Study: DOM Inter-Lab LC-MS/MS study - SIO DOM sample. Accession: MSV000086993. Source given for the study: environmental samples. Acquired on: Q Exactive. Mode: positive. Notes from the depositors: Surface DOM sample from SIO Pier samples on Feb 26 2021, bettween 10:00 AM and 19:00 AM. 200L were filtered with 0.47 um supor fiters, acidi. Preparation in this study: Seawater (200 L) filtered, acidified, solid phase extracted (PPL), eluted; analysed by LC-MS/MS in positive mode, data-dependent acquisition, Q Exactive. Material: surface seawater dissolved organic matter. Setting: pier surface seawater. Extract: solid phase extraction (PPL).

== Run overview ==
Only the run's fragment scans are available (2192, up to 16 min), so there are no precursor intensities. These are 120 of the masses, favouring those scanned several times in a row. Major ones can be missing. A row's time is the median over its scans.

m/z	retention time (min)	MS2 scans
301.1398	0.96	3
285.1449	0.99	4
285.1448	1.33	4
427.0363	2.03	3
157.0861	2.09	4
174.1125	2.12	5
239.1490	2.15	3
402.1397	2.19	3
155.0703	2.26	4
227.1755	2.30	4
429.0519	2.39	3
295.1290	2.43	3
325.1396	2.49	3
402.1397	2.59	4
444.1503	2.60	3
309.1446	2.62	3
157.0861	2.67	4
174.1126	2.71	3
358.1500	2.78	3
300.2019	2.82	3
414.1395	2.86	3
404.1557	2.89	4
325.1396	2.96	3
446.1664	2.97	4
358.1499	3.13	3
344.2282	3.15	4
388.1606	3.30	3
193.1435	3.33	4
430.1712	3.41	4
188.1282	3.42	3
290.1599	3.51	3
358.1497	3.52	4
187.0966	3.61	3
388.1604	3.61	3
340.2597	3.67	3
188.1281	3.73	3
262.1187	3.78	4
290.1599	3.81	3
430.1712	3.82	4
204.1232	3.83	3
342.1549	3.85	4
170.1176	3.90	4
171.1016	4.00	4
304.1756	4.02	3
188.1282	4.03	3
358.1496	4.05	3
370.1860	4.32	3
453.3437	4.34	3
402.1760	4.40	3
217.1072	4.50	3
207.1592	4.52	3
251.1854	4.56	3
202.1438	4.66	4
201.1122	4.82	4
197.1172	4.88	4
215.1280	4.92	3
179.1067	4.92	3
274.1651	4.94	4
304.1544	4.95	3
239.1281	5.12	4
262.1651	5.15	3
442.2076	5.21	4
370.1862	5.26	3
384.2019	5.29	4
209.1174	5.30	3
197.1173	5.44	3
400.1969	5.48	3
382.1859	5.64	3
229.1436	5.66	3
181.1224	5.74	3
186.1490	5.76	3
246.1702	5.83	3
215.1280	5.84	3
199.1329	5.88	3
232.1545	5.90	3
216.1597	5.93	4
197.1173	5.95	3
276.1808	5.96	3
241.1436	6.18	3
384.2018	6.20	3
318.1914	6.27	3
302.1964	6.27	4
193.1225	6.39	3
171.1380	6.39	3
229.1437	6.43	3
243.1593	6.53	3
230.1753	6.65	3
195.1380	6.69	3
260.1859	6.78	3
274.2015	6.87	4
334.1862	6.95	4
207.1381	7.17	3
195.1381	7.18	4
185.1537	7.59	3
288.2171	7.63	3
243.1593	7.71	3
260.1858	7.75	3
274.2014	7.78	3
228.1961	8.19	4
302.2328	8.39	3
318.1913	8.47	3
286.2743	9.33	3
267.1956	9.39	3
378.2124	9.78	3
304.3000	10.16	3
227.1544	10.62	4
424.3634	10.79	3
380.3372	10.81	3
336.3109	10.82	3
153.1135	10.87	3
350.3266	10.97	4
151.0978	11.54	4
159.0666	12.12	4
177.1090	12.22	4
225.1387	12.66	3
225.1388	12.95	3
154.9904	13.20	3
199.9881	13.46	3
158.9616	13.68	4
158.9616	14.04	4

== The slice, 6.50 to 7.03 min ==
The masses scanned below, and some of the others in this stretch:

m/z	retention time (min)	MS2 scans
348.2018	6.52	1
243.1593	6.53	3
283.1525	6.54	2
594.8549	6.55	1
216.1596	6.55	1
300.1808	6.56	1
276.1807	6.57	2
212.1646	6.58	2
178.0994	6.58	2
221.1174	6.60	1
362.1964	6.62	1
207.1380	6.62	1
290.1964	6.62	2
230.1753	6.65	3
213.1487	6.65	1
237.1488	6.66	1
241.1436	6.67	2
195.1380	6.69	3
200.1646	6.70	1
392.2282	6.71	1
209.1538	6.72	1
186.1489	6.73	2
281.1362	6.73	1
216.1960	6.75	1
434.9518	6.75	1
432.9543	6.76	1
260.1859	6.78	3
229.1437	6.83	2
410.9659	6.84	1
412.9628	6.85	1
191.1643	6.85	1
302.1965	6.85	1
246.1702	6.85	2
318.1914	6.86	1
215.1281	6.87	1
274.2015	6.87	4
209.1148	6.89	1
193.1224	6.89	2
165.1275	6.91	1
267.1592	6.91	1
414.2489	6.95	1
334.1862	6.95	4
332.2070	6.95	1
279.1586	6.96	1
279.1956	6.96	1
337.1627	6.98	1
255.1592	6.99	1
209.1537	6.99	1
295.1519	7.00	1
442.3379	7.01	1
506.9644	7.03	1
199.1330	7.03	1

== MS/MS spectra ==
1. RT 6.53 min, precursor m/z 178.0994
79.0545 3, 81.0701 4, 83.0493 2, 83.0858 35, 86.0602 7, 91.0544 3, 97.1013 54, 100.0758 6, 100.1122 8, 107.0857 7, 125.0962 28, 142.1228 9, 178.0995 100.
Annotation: [M+H]+ of C8H16ClNO; best candidate, uncertain: 8-chlorooctanamide, NC(=O)CCCCCCCCl. Confidence 0.64. Likely class: Fatty Acyls.
Peak formulas, by exact mass: 79.0545 C6H7+; 81.0701 C6H9+; 83.0858 C6H11+ (C2H6ClNO lost); 86.0602 C4H8NO+ (C4H9Cl lost); 97.1013 C7H13+ (CH4ClNO lost); 100.0758 C5H10NO+ (C3H7Cl lost); 100.1122 C6H14N+ (C2H3ClO lost); 142.1228 C8H16NO+ (HCl lost); 178.0995 C8H17ClNO+ precursor
Candidates for C8H16ClNO [M+H]+, with the chance of each: 8-chlorooctanamide, NC(=O)CCCCCCCCl 64%; something else 36%

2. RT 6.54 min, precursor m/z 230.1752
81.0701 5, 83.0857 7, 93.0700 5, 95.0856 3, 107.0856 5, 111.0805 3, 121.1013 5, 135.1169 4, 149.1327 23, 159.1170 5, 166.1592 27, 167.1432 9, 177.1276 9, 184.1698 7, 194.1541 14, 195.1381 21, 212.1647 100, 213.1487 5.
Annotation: Ion C12H24NO3+, likely [M+H]+ of C12H23NO3; structure open. Confidence 0.98. Likely class: Fatty Acyls.
Peak formulas, by exact mass: 81.0701 C6H9+; 83.0857 C6H11+; 93.0700 C7H9+; 107.0856 C8H11+; 121.1013 C9H13+; 135.1169 C10H15+; 149.1327 C11H17+; 159.1170 C12H15+; 166.1592 C11H20N+ (CH2O2 + H2O lost); 167.1432 C11H19O+ (CH5NO2 lost); 177.1276 C12H17O+ (2 H2O + NH3 lost); 184.1698 C11H22NO+ (CH2O2 lost); 194.1541 C12H20NO+ (2 H2O lost); 195.1381 C12H19O2+ (H2O + NH3 lost); 212.1647 C12H22NO2+ (H2O lost); 213.1487 C12H21O3+ (NH3 lost)
Candidates for C12H23NO3 [M+H]+, with the chance of each: 12-amino-12-oxododecanoic acid, NC(=O)CCCCCCCCCCC(=O)O (in silico) 21%; something else 79%

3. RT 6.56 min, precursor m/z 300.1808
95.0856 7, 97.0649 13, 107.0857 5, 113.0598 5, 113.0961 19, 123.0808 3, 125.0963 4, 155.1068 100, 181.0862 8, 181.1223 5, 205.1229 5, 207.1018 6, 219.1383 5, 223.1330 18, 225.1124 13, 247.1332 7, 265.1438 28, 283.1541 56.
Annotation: Ion C15H26NO5+, likely [M+NH4]+ of C15H22O5; structure open. Confidence 0.99.
Peak formulas, by exact mass: 95.0856 C7H11+; 97.0649 C6H9O+; 107.0857 C8H11+; 113.0598 C6H9O2+; 113.0961 C7H13O+; 125.0963 C8H13O+; 155.1068 C9H15O2+; 181.0862 C10H13O3+; 181.1223 C11H17O2+; 205.1229 C13H17O2+; 207.1018 C12H15O3+; 219.1383 C14H19O2+; 223.1330 C13H19O3+ (C2H7NO2 lost); 225.1124 C12H17O4+ (C3H9NO lost); 247.1332 C15H19O3+ (2 H2O + NH3 lost); 265.1438 C15H21O4+ (H2O + NH3 lost); 283.1541 C15H23O5+ (NH3 lost)

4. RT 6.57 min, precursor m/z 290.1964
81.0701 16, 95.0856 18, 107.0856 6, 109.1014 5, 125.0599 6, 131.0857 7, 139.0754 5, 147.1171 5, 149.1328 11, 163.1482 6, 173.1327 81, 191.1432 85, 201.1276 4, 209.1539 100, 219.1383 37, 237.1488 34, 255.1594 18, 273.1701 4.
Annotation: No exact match. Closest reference: 4-Oxododecanedioic acid, O=C(O)CCCCCCCC(=O)CCC(=O)O ([M+NH4]+ 262.1649), shifted by +28.0313 (+C2H4). Formula C14H24O5, [M+NH4]+. The link is tentative.
Peak formulas, by exact mass: 95.0856 C7H11+; 107.0856 C8H11+; 109.1014 C8H13+; 125.0599 C7H9O2+; 139.0754 C8H11O2+; 147.1171 C11H15+; 149.1328 C11H17+; 163.1482 C12H19+; 173.1327 C13H17+; 191.1432 C13H19O+; 201.1276 C14H17O+; 209.1539 C13H21O2+; 219.1383 C14H19O2+; 237.1488 C14H21O3+ (2 H2O + NH3 lost); 255.1594 C14H23O4+ (H2O + NH3 lost)

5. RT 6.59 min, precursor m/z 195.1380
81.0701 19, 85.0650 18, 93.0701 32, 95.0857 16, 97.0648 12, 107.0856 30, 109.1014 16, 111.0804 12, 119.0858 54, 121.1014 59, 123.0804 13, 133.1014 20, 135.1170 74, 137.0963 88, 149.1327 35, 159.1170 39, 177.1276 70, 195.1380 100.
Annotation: The ion is C12H19O2+. Confidence 1.00.
Peak formulas, by exact mass: 81.0701 C6H9+; 85.0650 C5H9O+; 93.0701 C7H9+; 95.0857 C7H11+; 97.0648 C6H9O+ (C6H10O lost); 107.0856 C8H11+ (C4H8O2 lost); 109.1014 C8H13+ (C4H6O2 lost); 111.0804 C7H11O+ (C5H8O lost); 119.0858 C9H11+ (C3H8O2 lost); 121.1014 C9H13+ (C3H6O2 lost); 123.0804 C8H11O+ (C4H8O lost); 133.1014 C10H13+ (C2H6O2 lost); 135.1170 C10H15+ (C2H4O2 lost); 137.0963 C9H13O+ (C3H6O lost); 149.1327 C11H17+ (CH2O2 lost); 159.1170 C12H15+ (2 H2O lost); 177.1276 C12H17O+ (H2O lost); 195.1380 C12H19O2+ precursor

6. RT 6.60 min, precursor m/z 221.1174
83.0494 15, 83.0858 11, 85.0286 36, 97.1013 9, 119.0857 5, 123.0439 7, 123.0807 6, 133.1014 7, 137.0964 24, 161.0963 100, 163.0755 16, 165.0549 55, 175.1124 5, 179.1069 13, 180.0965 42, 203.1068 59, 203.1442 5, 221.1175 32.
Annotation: The ion is C13H17O3+. Confidence 1.00.
Peak formulas, by exact mass: 83.0494 C5H7O+; 83.0858 C6H11+; 85.0286 C4H5O2+; 97.1013 C7H13+; 119.0857 C9H11+; 123.0439 C7H7O2+ (C6H10O lost); 123.0807 C8H11O+ (C5H6O2 lost); 133.1014 C10H13+ (C3H4O3 lost); 137.0964 C9H13O+ (C4H4O2 lost); 161.0963 C11H13O+ (C2H4O2 lost); 163.0755 C10H11O2+ (C3H6O lost); 165.0549 C9H9O3+ (C4H8 lost); 175.1124 C12H15O+ (CH2O2 lost); 179.1069 C11H15O2+ (C2H2O lost); 203.1068 C13H15O2+ (H2O lost); 221.1175 C13H17O3+ precursor

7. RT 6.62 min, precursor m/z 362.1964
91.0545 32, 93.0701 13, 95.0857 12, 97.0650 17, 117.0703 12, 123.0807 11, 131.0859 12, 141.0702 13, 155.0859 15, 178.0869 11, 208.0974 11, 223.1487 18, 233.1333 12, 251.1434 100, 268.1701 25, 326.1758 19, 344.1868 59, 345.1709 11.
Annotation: The ion is C20H28NO5+. Confidence 1.00.
Peak formulas, by exact mass: 91.0545 C7H7+; 93.0701 C7H9+; 95.0857 C7H11+; 97.0650 C6H9O+; 117.0703 C9H9+; 123.0807 C8H11O+; 131.0859 C10H11+; 141.0702 C11H9+; 155.0859 C12H11+; 178.0869 C10H12NO2+; 208.0974 C11H14NO3+; 223.1487 C17H19+; 233.1333 C18H17+; 251.1434 C18H19O+; 268.1701 C18H22NO+ (C2H6O4 lost); 326.1758 C20H24NO3+ (2 H2O lost); 344.1868 C20H26NO4+ (H2O lost); 345.1709 C20H25O5+ (NH3 lost)

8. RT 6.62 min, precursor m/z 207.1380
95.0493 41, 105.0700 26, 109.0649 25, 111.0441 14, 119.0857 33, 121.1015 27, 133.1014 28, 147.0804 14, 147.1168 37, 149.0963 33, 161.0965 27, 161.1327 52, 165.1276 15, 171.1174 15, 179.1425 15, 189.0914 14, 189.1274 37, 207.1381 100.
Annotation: The ion is C13H19O2+. Confidence 1.00.
Peak formulas, by exact mass: 95.0493 C6H7O+; 105.0700 C8H9+; 109.0649 C7H9O+ (C6H10O lost); 111.0441 C6H7O2+ (C7H12 lost); 119.0857 C9H11+ (C4H8O2 lost); 121.1015 C9H13+ (C4H6O2 lost); 133.1014 C10H13+ (C3H6O2 lost); 147.0804 C10H11O+ (C3H8O lost); 147.1168 C11H15+ (C2H4O2 lost); 149.0963 C10H13O+ (C3H6O lost); 161.0965 C11H13O+ (C2H6O lost); 161.1327 C12H17+ (CH2O2 lost); 165.1276 C11H17O+ (C2H2O lost); 171.1174 C13H15+ (2 H2O lost); 179.1425 C12H19O+ (CO lost); 189.1274 C13H17O+ (H2O lost); 207.1381 C13H19O2+ precursor

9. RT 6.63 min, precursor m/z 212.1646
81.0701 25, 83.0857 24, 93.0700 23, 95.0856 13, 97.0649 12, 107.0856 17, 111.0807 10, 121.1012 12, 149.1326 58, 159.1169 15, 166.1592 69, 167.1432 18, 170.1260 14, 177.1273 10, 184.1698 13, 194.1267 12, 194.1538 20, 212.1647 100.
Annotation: The ion is C12H22NO2+. Confidence 1.00.
Peak formulas, by exact mass: 81.0701 C6H9+; 83.0857 C6H11+; 93.0700 C7H9+; 95.0856 C7H11+; 97.0649 C6H9O+; 107.0856 C8H11+; 111.0807 C7H11O+; 121.1012 C9H13+ (C3H9NO2 lost); 149.1326 C11H17+ (CH5NO2 lost); 159.1169 C12H15+ (2 H2O + NH3 lost); 166.1592 C11H20N+ (CH2O2 lost); 167.1432 C11H19O+ (CH3NO lost); 177.1273 C12H17O+ (H2O + NH3 lost); 184.1698 C11H22NO+ (CO lost); 194.1538 C12H20NO+ (H2O lost); 212.1647 C12H22NO2+ precursor

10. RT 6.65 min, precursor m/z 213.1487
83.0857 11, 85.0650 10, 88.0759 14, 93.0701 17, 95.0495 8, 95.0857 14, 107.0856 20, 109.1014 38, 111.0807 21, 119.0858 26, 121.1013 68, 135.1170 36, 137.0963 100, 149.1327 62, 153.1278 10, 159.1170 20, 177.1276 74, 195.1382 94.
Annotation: Comes out with scan 2, and together they fit one molecule, C12H23NO3, as [M+H]+ there and [M+H-NH3]+ here. So this ion is probably C12H21O3+.
Peak formulas, by exact mass: 83.0857 C6H11+; 85.0650 C5H9O+; 93.0701 C7H9+; 95.0495 C6H7O+; 95.0857 C7H11+; 107.0856 C8H11+; 109.1014 C8H13+; 111.0807 C7H11O+; 119.0858 C9H11+; 121.1013 C9H13+ (C3H8O3 lost); 135.1170 C10H15+ (C2H6O3 lost); 137.0963 C9H13O+ (C3H8O2 lost); 149.1327 C11H17+ (CH2O2 + H2O lost); 153.1278 C10H17O+ (C2H4O2 lost); 159.1170 C12H15+ (3 H2O lost); 177.1276 C12H17O+ (2 H2O lost); 195.1382 C12H19O2+ (H2O lost)

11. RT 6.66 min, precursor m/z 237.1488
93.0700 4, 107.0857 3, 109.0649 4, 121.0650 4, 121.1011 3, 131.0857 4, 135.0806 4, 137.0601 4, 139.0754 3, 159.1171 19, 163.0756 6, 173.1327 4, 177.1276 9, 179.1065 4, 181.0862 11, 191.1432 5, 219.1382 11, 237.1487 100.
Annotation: Level 3: related to the [M+H]+ ion of parthenolide, C=C1C(=O)OC2C1CCC(C)=CCCC1(C)OC21, with -C (-12.0000 Da). That gives C14H20O3 ([M+H]+). The formula is firmer than the structure.
Peak formulas, by exact mass: 93.0700 C7H9+; 107.0857 C8H11+; 109.0649 C7H9O+; 121.0650 C8H9O+; 121.1011 C9H13+; 131.0857 C10H11+; 135.0806 C9H11O+; 137.0601 C8H9O2+; 139.0754 C8H11O2+ (C6H10O lost); 159.1171 C12H15+ (C2H6O3 lost); 163.0756 C10H11O2+ (C4H10O lost); 173.1327 C13H17+ (CH2O2 + H2O lost); 177.1276 C12H17O+ (C2H4O2 lost); 179.1065 C11H15O2+ (C3H6O lost); 191.1432 C13H19O+ (CH2O2 lost); 219.1382 C14H19O2+ (H2O lost); 237.1487 C14H21O3+ precursor

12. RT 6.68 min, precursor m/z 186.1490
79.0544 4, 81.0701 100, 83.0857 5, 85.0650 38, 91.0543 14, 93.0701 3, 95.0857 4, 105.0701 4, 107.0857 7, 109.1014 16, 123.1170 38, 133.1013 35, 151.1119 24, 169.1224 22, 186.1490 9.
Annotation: The ion is C10H20NO2+. Confidence 1.00.
Peak formulas, by exact mass: 81.0701 C6H9+; 83.0857 C6H11+; 85.0650 C5H9O+; 91.0543 C7H7+; 105.0701 C8H9+; 107.0857 C8H11+; 109.1014 C8H13+ (C2H7NO2 lost); 123.1170 C9H15+ (CH5NO2 lost); 133.1013 C10H13+ (2 H2O + NH3 lost); 151.1119 C10H15O+ (H2O + NH3 lost); 169.1224 C10H17O2+ (NH3 lost); 186.1490 C10H20NO2+ precursor

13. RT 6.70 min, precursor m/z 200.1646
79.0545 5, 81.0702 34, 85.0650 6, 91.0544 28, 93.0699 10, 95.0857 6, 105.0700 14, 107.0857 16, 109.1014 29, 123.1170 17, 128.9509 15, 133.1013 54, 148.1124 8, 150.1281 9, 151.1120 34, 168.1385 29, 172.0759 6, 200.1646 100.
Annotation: The ion is C11H22NO2+. Confidence 1.00.
Peak formulas, by exact mass: 79.0545 C6H7+; 81.0702 C6H9+; 85.0650 C5H9O+; 91.0544 C7H7+; 93.0699 C7H9+; 95.0857 C7H11+; 105.0700 C8H9+; 107.0857 C8H11+; 109.1014 C8H13+ (C3H9NO2 lost); 123.1170 C9H15+ (C2H7NO2 lost); 133.1013 C10H13+; 148.1124 C10H14N+; 150.1281 C10H16N+; 151.1120 C10H15O+; 168.1385 C10H18NO+ (CH4O lost); 200.1646 C11H22NO2+ precursor

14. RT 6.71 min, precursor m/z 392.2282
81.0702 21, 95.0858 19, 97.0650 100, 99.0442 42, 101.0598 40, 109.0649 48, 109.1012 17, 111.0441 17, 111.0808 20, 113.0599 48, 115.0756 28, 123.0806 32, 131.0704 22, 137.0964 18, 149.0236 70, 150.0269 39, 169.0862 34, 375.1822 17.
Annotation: Ion C18H34NO8+, likely [M+NH4]+ of C18H30O8; structure open. Confidence 0.93.
Peak formulas, by exact mass: 81.0702 C6H9+; 95.0858 C7H11+; 97.0650 C6H9O+; 99.0442 C5H7O2+; 101.0598 C5H9O2+; 109.0649 C7H9O+; 109.1012 C8H13+; 111.0441 C6H7O2+; 111.0808 C7H11O+; 113.0599 C6H9O2+; 115.0756 C6H11O2+; 123.0806 C8H11O+; 131.0704 C6H11O3+; 137.0964 C9H13O+; 149.0236 C8H5O3+; 169.0862 C9H13O3+
Candidates for C18H30O8 [M+NH4]+, with the chance of each: CC(OCC1CO1)C(OCC1CO1)C(OCC1CO1)C(C)OCC1CO1 7%; C(OCC(COCC1CO1)C(COCC1CO1)COCC1CO1)C1CO1 4%; something else 89%

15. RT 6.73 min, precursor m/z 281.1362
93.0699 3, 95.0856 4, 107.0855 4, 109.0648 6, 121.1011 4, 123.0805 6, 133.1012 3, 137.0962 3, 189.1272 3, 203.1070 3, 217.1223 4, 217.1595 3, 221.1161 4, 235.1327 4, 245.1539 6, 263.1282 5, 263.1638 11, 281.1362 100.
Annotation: The ion is C13H22NaO5+. Another ion of the same compound would help confirm this. Confidence 0.98.
Peak formulas, by exact mass: 93.0699 C7H9+; 95.0856 C7H11+; 107.0855 C8H11+; 109.0648 C7H9O+; 121.1011 C9H13+; 123.0805 C8H11O+; 133.1012 C10H13+; 137.0962 C9H13O+; 189.1272 C13H17O+; 203.1070 C13H15O2+; 281.1362 C13H22NaO5+ precursor

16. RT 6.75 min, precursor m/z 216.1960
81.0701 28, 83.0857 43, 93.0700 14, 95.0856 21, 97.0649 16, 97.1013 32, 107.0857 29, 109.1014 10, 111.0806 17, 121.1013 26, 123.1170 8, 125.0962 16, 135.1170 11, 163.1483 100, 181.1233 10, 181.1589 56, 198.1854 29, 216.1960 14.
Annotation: The ion is C12H26NO2+. Confidence 1.00.
Peak formulas, by exact mass: 81.0701 C6H9+; 83.0857 C6H11+; 93.0700 C7H9+; 95.0856 C7H11+; 97.0649 C6H9O+; 97.1013 C7H13+; 107.0857 C8H11+; 109.1014 C8H13+; 111.0806 C7H11O+; 121.1013 C9H13+; 123.1170 C9H15+; 135.1170 C10H15+; 163.1483 C12H19+ (2 H2O + NH3 lost); 181.1589 C12H21O+ (H2O + NH3 lost); 198.1854 C12H24NO+ (H2O lost); 216.1960 C12H26NO2+ precursor

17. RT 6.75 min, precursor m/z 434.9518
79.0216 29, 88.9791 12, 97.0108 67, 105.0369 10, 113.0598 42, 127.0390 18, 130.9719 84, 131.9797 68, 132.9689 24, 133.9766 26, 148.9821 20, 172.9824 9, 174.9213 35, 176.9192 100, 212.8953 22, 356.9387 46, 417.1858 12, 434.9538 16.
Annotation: Fragments with one fitting formula: 127.0390 C6H7O3+, 113.0598 C6H9O2+.

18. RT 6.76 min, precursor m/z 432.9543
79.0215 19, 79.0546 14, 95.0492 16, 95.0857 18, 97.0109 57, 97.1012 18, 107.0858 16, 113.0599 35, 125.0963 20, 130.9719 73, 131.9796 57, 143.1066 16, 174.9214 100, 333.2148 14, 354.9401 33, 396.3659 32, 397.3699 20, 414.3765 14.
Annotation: Fragments with one fitting formula: 143.1066 C8H15O2+, 125.0963 C8H13O+, 113.0599 C6H9O2+, 107.0858 C8H11+, 97.1012 C7H13+, 95.0857 C7H11+, 95.0492 C6H7O+, 79.0546 C6H7+.

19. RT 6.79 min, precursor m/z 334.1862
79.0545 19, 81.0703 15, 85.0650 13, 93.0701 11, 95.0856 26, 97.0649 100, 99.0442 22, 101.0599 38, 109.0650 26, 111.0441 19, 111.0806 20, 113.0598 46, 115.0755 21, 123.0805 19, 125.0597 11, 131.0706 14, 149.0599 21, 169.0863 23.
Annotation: Ion C15H28NO7+, likely [M+NH4]+ of C15H24O7; structure open. Confidence 0.88.
Peak formulas, by exact mass: 79.0545 C6H7+; 81.0703 C6H9+; 85.0650 C5H9O+; 93.0701 C7H9+; 95.0856 C7H11+; 97.0649 C6H9O+; 99.0442 C5H7O2+; 101.0599 C5H9O2+; 109.0650 C7H9O+; 111.0441 C6H7O2+; 111.0806 C7H11O+; 113.0598 C6H9O2+; 115.0755 C6H11O2+; 123.0805 C8H11O+; 125.0597 C7H9O2+; 131.0706 C6H11O3+; 149.0599 C9H9O2+; 169.0863 C9H13O3+
Candidates for C15H24O7 [M+NH4]+, with the chance of each: CC1(C)OCC(C2OC(C)(C)OC2C2OC(C)(C)OC2=O)O1 11%; something else 89%

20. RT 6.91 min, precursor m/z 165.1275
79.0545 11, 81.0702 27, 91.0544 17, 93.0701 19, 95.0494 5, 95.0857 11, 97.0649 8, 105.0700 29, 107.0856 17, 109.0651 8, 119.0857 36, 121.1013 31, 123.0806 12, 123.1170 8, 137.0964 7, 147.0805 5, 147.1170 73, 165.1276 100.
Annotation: The ion is C11H17O+. Confidence 1.00. Likely class: Organooxygen compounds. Possibly formed in the source.
Peak formulas, by exact mass: 79.0545 C6H7+ (C5H10O lost); 81.0702 C6H9+ (C5H8O lost); 91.0544 C7H7+ (C4H10O lost); 93.0701 C7H9+ (C4H8O lost); 95.0494 C6H7O+ (C5H10 lost); 95.0857 C7H11+ (C4H6O lost); 97.0649 C6H9O+ (C5H8 lost); 105.0700 C8H9+ (C3H8O lost); 107.0856 C8H11+ (C3H6O lost); 109.0651 C7H9O+ (C4H8 lost); 119.0857 C9H11+ (C2H6O lost); 121.1013 C9H13+ (C2H4O lost); 123.0806 C8H11O+ (C3H6 lost); 123.1170 C9H15+ (C2H2O lost); 137.0964 C9H13O+ (C2H4 lost); 147.1170 C11H15+ (H2O lost); 165.1276 C11H17O+ precursor

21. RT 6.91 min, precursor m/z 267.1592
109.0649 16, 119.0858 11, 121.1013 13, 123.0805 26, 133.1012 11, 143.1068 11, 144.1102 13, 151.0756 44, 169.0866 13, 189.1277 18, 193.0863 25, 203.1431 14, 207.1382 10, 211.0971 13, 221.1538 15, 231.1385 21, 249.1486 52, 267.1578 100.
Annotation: The ion is C15H23O4+. Confidence 1.00.
Peak formulas, by exact mass: 109.0649 C7H9O+; 119.0858 C9H11+; 121.1013 C9H13+; 123.0805 C8H11O+; 133.1012 C10H13+; 143.1068 C8H15O2+; 151.0756 C9H11O2+; 169.0866 C9H13O3+ (C6H10O lost); 189.1277 C13H17O+ (C2H6O3 lost); 193.0863 C11H13O3+ (C4H10O lost); 203.1431 C14H19O+ (CH2O2 + H2O lost); 207.1382 C13H19O2+ (C2H4O2 lost); 211.0971 C11H15O4+ (C4H8 lost); 221.1538 C14H21O2+ (CH2O2 lost); 231.1385 C15H19O2+ (2 H2O lost); 249.1486 C15H21O3+ (H2O lost); 267.1578 C15H23O4+ precursor

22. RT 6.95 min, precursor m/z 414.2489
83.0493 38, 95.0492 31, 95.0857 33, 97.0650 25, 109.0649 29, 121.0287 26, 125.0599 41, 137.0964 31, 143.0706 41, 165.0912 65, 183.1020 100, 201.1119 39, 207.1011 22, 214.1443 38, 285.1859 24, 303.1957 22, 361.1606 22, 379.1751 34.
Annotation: Ion C21H36NO7+, likely [M+H]+ of C21H35NO7; structure open. Confidence 0.89.
Peak formulas, by exact mass: 83.0493 C5H7O+; 95.0492 C6H7O+; 95.0857 C7H11+; 97.0650 C6H9O+; 109.0649 C7H9O+; 121.0287 C7H5O2+; 125.0599 C7H9O2+; 137.0964 C9H13O+; 143.0706 C7H11O3+; 165.0912 C10H13O2+; 183.1020 C10H15O3+; 201.1119 C10H17O4+; 207.1011 C12H15O3+; 214.1443 C11H20NO3+; 285.1859 C19H25O2+; 303.1957 C19H27O3+

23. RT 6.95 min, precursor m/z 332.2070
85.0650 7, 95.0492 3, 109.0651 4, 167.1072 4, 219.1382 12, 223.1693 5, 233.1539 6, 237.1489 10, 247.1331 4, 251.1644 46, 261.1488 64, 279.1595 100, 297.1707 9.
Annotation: Ion C16H30NO6+, likely [M+NH4]+ of C16H26O6; structure open. Confidence 0.99.
Peak formulas, by exact mass: 85.0650 C5H9O+; 109.0651 C7H9O+; 219.1382 C14H19O2+; 223.1693 C14H23O2+; 233.1539 C15H21O2+; 237.1489 C14H21O3+; 247.1331 C15H19O3+; 251.1644 C15H23O3+; 261.1488 C16H21O3+; 279.1595 C16H23O4+ (2 H2O + NH3 lost); 297.1707 C16H25O5+ (H2O + NH3 lost)

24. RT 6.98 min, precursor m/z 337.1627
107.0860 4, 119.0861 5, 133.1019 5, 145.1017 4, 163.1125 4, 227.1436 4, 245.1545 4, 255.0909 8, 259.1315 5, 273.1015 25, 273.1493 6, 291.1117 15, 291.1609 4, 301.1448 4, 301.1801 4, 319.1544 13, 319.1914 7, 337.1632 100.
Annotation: Comes out with scan 23, and together they fit one molecule, C16H26O6, as [M+NH4]+ there and [M+Na]+ here. So this ion is probably C16H26NaO6+.

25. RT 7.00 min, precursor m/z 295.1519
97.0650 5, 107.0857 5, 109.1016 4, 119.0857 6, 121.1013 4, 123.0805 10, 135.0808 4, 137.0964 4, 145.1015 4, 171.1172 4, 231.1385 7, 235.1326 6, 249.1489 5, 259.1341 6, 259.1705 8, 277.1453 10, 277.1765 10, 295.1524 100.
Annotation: Ion C14H24NaO5+, likely [M+Na]+ of C14H24O5; structure open. Another ion of the same compound would help confirm this. Confidence 0.89.
Peak formulas, by exact mass: 97.0650 C6H9O+; 107.0857 C8H11+; 109.1016 C8H13+; 119.0857 C9H11+; 121.1013 C9H13+; 123.0805 C8H11O+; 135.0808 C9H11O+; 137.0964 C9H13O+; 145.1015 C11H13+; 171.1172 C13H15+; 235.1326 C14H19O3+; 295.1524 C14H24NaO5+ precursor

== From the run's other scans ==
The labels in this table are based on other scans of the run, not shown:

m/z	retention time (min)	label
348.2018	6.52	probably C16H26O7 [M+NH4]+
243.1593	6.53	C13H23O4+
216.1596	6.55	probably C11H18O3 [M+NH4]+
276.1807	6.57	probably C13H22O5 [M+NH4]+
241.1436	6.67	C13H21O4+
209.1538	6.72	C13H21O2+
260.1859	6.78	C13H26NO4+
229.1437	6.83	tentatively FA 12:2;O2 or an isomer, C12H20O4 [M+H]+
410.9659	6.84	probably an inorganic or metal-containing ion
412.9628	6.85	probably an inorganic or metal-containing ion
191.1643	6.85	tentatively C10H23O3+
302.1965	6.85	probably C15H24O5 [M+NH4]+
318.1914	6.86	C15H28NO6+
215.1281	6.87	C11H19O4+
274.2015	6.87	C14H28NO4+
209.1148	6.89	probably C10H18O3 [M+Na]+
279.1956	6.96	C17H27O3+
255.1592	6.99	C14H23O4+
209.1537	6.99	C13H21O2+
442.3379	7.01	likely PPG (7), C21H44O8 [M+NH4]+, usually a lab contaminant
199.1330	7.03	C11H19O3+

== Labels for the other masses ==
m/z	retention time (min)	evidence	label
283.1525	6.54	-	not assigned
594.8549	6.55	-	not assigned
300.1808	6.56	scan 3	probably C15H22O5 [M+NH4]+
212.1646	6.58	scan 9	C12H22NO2+
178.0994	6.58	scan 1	tentatively 8-chlorooctanamide, C8H16ClNO [M+H]+
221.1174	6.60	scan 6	C13H17O3+
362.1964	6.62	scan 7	C20H28NO5+
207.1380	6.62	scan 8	C13H19O2+
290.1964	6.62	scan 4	probably C14H24O5 [M+NH4]+
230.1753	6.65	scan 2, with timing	probably [M+NH4]+ of the molecule that gives 213.1487 (C12H20O3)
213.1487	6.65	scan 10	probably C12H20O3 [M+H]+
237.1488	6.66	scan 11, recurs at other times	probably C14H20O3 [M+H]+ (perhaps background, or a peak's tail)
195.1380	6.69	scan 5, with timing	probably [M+H-H2O]+ of the molecule that gives 213.1487 (C12H20O3)
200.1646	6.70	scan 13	C11H22NO2+
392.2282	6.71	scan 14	probably C18H30O8 [M+NH4]+
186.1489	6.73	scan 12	C10H20NO2+
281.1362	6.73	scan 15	probably C13H22NaO5+
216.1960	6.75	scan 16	C12H26NO2+
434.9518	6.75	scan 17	not assigned
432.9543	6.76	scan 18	not assigned
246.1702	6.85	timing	probably [M+NH4]+ of the molecule that gives 229.1437 (tentatively FA 12:2;O2 or an isomer)
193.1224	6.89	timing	probably [M+H-2H2O]+ of the molecule that gives 229.1437 (tentatively FA 12:2;O2 or an isomer)
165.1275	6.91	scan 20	C11H17O+
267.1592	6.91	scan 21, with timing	probably [M+H-H2O]+ of the molecule that gives 302.1965 (C15H24O5)
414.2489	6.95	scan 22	probably C21H35NO7 [M+H]+
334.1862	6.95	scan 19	probably C15H24O7 [M+NH4]+
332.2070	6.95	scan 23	probably C16H26O6 [M+NH4]+
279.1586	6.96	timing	probably [M+H-2H2O]+ of the molecule that gives 332.2070 (C16H26O6)
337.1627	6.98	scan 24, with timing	probably [M+Na]+ of the molecule that gives 332.2070 (C16H26O6)
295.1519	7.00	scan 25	probably C14H24O5 [M+Na]+
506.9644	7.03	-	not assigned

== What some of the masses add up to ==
- At 6.65 min, 3 masses probably come from one molecule, C12H20O3: 213.1487 [M+H]+, 230.1753 [M+NH4]+ and 195.1380 [M+H-H2O]+.
- At 6.83 min, 3 masses probably come from one molecule, tentatively FA 12:2;O2 or an isomer (C12H20O4): 229.1437 [M+H]+, 246.1702 [M+NH4]+ and 193.1224 [M+H-2H2O]+.
- At 6.85 min, 2 masses probably come from one molecule, C15H24O5: 302.1965 [M+NH4]+ and 267.1592 [M+H-H2O]+.
- At 6.95 min, 3 masses probably come from one molecule, C16H26O6: 332.2070 [M+NH4]+, 337.1627 [M+Na]+ and 279.1586 [M+H-2H2O]+.